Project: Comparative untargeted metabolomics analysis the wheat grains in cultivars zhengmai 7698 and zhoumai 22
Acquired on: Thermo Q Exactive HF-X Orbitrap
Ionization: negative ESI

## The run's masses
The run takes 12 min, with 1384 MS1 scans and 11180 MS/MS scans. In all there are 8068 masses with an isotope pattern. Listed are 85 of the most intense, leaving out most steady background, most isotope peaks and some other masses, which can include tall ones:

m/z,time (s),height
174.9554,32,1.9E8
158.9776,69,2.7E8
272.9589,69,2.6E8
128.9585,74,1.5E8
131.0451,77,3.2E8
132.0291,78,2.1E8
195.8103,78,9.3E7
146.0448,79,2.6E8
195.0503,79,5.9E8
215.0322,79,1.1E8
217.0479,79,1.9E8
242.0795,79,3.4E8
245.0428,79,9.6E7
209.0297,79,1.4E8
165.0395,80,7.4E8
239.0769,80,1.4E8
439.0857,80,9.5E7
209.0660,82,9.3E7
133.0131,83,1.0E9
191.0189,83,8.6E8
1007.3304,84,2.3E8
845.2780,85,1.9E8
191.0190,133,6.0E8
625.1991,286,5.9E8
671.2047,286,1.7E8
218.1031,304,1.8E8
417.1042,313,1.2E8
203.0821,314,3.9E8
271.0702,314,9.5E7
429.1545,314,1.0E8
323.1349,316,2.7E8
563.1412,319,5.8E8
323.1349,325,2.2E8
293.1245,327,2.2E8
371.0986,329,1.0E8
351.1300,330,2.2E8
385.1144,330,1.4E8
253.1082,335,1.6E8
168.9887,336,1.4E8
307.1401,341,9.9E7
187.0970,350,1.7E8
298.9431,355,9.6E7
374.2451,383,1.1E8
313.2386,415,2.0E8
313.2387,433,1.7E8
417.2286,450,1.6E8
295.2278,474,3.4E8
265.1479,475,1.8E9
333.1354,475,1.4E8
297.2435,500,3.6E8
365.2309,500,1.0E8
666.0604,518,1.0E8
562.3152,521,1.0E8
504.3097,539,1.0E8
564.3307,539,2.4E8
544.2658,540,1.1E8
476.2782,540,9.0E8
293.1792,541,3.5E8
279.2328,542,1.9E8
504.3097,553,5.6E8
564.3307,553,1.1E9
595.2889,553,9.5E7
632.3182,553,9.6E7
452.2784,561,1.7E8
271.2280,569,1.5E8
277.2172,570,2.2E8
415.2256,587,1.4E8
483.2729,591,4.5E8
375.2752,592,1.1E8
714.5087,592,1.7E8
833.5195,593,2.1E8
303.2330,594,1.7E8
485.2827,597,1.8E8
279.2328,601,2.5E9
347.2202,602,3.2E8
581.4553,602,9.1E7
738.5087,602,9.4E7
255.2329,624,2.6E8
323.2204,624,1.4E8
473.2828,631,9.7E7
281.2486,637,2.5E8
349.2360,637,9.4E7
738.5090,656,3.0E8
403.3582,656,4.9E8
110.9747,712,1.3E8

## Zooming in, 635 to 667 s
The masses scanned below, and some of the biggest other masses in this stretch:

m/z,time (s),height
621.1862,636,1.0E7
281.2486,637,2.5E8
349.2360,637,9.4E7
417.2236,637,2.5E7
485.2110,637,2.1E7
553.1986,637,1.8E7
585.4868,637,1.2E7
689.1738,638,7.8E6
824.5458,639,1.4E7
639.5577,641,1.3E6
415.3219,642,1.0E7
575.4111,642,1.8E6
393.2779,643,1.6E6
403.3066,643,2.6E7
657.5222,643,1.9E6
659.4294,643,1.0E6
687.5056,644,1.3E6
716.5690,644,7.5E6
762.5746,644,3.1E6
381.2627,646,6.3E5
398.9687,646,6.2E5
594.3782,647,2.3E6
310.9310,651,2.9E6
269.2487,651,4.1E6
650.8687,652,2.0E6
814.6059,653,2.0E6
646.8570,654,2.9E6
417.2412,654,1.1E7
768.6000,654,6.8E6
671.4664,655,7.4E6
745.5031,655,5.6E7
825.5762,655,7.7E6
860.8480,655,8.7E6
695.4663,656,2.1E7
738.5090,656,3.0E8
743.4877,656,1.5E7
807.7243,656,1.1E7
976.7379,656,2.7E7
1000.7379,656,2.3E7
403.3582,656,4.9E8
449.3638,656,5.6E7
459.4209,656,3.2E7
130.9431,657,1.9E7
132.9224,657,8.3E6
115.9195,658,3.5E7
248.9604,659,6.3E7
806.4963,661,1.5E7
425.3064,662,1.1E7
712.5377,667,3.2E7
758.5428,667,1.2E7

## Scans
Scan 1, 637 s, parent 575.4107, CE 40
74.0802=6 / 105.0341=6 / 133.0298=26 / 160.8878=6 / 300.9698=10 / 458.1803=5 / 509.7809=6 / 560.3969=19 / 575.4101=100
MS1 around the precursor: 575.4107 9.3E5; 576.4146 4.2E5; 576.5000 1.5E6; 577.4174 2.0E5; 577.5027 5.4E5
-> Best ion formula, uncertain: C38H55O4-. This scan alone may not settle the call.

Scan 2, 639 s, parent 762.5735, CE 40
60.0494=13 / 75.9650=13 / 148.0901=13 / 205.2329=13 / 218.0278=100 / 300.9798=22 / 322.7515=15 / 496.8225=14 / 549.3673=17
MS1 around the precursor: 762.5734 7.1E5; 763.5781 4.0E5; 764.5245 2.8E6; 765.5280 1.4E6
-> Best ion formula, uncertain: C41H80NO11-. This ion alone may not settle the call.

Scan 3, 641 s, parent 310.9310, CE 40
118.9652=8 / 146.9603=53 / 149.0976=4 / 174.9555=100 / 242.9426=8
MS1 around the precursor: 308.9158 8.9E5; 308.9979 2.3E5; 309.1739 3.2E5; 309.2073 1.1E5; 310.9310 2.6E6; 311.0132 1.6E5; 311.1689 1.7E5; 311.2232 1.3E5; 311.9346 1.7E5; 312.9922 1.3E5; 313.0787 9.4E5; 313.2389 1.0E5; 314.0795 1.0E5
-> Likely inorganic or metal-containing ion.

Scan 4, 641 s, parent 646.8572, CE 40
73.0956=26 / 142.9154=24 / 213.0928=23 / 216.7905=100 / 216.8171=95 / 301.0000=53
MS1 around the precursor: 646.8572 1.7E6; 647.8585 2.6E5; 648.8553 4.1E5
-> Likely inorganic or metal-containing ion. This scan alone may not settle the call.

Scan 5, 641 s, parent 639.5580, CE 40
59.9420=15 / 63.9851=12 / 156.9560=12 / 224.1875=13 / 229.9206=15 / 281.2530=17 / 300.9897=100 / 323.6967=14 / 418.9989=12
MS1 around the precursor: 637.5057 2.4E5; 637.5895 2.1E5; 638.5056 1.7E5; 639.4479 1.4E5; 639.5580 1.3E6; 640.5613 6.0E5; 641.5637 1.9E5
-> Best ion formula, uncertain: C39H75O6-. This scan alone may not settle the call. Some main peaks are unassigned, so the spectrum may be mixed.

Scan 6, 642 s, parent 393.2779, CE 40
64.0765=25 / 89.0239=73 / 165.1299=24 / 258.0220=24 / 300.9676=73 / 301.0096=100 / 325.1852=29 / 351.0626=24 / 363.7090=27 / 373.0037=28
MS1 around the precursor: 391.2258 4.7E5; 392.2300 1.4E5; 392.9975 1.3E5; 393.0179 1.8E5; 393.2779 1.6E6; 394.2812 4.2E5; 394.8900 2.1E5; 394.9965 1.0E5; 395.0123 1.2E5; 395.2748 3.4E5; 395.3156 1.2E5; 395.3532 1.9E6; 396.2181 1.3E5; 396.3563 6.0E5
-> Ion formula C25H38NaO2-; adduct and structure open. This ion alone may not settle the call. Some main peaks are unassigned, so the spectrum may be mixed.

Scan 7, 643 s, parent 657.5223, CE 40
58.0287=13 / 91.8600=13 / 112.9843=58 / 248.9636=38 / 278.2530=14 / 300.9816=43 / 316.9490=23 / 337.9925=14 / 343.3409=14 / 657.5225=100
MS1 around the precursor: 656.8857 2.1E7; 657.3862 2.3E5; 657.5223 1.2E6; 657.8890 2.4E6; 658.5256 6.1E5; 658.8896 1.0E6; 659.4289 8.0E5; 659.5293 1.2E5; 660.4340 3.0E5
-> Likely inorganic or metal-containing ion. The spectrum may be mixed.

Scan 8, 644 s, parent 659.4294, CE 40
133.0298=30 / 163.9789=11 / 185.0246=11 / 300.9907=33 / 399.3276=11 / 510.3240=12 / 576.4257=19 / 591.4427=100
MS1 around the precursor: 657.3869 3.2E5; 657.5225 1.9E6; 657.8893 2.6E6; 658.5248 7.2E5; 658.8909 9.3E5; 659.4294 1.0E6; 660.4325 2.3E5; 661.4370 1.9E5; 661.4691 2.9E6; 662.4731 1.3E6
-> Best ion formula, uncertain: C40H60NaO6-. This ion alone may not settle the call.

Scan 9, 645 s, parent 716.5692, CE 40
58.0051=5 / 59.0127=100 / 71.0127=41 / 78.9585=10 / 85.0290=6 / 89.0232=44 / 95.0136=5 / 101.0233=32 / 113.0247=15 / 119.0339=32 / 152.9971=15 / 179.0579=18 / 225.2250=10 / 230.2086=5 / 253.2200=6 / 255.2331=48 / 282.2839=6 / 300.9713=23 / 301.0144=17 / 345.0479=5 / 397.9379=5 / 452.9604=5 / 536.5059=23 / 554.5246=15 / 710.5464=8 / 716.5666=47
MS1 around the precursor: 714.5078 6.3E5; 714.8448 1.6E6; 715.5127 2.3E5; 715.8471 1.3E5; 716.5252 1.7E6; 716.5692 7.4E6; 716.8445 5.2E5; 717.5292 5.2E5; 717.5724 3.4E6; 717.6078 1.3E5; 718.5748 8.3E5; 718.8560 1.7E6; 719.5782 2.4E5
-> Probably HexCer 34:0;O3, C40H79NO9, as [M-H]-. This scan alone may not settle the call.
Annotated peaks:
  59.0127 C2H3O2-
  71.0127 C3H3O2-
  85.0290 C4H5O2-
  89.0232 C3H5O3-
  95.0136 C5H3O2-
  101.0233 C4H5O3-
  113.0247 C5H5O3-
  119.0339 C4H7O4-
  179.0579 C9H9NO3-•
  716.5666 C40H78NO9- precursor

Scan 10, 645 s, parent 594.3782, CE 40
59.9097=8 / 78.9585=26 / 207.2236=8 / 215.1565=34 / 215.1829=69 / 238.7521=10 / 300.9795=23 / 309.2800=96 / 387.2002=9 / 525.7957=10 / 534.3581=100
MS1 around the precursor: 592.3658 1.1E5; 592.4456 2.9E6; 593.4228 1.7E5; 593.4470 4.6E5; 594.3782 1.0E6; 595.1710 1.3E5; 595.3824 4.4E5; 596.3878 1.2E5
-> Best ion formula, uncertain: C29H57NO9P-.

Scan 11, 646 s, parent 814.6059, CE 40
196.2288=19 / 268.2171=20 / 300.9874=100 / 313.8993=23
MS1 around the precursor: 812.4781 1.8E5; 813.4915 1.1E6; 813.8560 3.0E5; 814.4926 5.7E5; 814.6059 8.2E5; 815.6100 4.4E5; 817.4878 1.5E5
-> Best ion formula, uncertain: C45H84NO11-. This ion alone may not settle the call. The spectrum may be mixed.

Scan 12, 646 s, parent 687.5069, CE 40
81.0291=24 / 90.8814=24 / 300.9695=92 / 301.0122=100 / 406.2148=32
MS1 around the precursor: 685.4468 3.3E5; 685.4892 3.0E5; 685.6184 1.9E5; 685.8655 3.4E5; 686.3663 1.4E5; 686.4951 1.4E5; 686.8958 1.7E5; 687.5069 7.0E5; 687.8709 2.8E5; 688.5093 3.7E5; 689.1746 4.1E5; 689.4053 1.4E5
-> Best ion formula, uncertain: C38H71O10-. This scan alone may not settle the call. Some main peaks are unassigned, so the spectrum may be mixed.

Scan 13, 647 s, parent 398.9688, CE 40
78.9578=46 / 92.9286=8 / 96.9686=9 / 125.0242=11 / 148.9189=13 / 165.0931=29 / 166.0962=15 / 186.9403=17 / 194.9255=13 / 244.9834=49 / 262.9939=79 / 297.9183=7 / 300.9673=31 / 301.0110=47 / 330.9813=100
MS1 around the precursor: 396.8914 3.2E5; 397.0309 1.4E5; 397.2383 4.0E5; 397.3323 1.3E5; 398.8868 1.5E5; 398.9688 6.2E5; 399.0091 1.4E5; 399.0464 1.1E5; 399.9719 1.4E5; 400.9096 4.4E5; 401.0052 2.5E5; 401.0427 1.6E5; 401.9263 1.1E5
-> Likely inorganic or metal-containing ion.

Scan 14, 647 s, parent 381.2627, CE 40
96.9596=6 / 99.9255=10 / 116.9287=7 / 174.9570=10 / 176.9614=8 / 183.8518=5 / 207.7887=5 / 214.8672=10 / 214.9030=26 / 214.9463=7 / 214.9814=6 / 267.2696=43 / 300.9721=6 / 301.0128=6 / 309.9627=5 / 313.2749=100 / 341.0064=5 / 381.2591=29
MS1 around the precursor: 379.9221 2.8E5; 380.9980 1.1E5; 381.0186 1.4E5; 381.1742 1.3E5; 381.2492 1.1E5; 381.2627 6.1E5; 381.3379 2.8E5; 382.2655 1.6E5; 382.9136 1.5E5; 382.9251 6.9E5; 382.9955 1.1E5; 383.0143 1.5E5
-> Best ion formula, uncertain: C20H38NaO5-. This ion alone may not settle the call. The spectrum may be mixed.

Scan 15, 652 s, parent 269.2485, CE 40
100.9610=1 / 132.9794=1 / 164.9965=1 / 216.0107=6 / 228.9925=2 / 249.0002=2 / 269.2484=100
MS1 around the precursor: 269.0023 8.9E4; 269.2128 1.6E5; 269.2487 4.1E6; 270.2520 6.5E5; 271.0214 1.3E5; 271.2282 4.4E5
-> Best ion formula, uncertain: C17H33O2-.

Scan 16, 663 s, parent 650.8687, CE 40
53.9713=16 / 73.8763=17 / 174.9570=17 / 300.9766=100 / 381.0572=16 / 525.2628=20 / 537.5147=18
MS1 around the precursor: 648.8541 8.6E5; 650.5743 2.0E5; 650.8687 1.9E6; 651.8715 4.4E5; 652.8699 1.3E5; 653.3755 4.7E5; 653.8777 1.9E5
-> Likely inorganic or metal-containing ion.

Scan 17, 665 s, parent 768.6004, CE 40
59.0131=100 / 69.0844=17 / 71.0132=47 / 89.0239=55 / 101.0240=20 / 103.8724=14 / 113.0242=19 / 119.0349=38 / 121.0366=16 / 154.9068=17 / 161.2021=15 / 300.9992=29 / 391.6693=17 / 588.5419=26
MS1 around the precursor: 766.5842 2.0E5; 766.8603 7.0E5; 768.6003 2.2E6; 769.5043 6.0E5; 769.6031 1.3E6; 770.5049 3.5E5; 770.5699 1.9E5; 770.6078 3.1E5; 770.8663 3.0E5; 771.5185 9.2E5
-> Probably HexCer 38:2;O3, C44H83NO9, as [M-H]-.
Annotated peaks:
  59.0131 C2H3O2-
  71.0132 C3H3O2-
  89.0239 C3H5O3-
  101.0240 C4H5O3-
  113.0242 C5H5O3-
  119.0349 C4H7O4-

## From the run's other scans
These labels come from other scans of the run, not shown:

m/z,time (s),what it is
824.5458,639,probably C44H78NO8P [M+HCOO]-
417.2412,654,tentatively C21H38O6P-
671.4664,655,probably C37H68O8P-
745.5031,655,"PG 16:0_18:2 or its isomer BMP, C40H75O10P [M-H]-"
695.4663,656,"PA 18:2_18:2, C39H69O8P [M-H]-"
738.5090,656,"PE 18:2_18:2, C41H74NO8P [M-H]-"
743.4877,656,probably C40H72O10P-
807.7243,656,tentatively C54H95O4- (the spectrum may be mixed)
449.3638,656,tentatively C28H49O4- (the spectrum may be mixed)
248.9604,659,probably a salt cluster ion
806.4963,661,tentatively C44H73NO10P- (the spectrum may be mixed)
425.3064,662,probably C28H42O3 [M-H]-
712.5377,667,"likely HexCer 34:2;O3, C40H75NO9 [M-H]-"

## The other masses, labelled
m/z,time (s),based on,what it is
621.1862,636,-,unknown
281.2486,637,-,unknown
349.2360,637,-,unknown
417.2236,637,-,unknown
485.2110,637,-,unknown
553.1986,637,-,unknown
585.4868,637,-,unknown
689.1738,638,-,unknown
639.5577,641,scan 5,tentatively C39H75O6- (the spectrum may be mixed)
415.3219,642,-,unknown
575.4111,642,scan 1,tentatively C38H55O4-
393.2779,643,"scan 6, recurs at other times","probably C25H38NaO2- (the spectrum may be mixed) (perhaps background, or a peak's tail)"
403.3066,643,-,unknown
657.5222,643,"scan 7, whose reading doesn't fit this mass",unknown
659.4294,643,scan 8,tentatively C40H60NaO6-
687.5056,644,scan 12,tentatively C38H71O10- (the spectrum may be mixed)
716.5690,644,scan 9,"likely HexCer 34:0;O3, C40H79NO9 [M-H]-"
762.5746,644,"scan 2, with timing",probably [M+HCOO]- of the molecule that gives 716.5690 (likely HexCer 34:0;O3)
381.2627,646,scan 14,tentatively C20H38NaO5- (the spectrum may be mixed)
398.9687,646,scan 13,probably an inorganic or metal-containing ion
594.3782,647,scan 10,tentatively C29H57NO9P-
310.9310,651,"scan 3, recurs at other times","probably an inorganic or metal-containing ion (perhaps background, or a peak's tail)"
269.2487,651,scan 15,tentatively C17H33O2-
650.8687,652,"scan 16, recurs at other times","probably an inorganic or metal-containing ion (perhaps background, or a peak's tail)"
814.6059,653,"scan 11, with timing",probably [M+HCOO]- of the molecule that gives 768.6000 (likely HexCer 38:2;O3)
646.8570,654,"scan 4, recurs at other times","probably an inorganic or metal-containing ion (perhaps background, or a peak's tail)"
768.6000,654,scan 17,"likely HexCer 38:2;O3, C44H83NO9 [M-H]-"
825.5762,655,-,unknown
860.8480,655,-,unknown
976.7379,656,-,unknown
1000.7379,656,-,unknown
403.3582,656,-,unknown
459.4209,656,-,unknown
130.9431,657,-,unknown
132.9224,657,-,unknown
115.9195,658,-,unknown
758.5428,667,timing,probably [M+HCOO]- of the molecule that gives 712.5377 (likely HexCer 34:2;O3)

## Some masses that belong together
- At 644 s, 2 masses probably come from one molecule, likely HexCer 34:0;O3 (C40H79NO9): 716.5690 [M-H]- and 762.5746 [M+HCOO]-.
- At 654 s, 2 masses probably come from one molecule, likely HexCer 38:2;O3 (C44H83NO9): 768.6000 [M-H]- and 814.6059 [M+HCOO]-.
- At 667 s, 2 masses probably come from one molecule, likely HexCer 34:2;O3 (C40H75NO9): 712.5377 [M-H]- and 758.5428 [M+HCOO]-.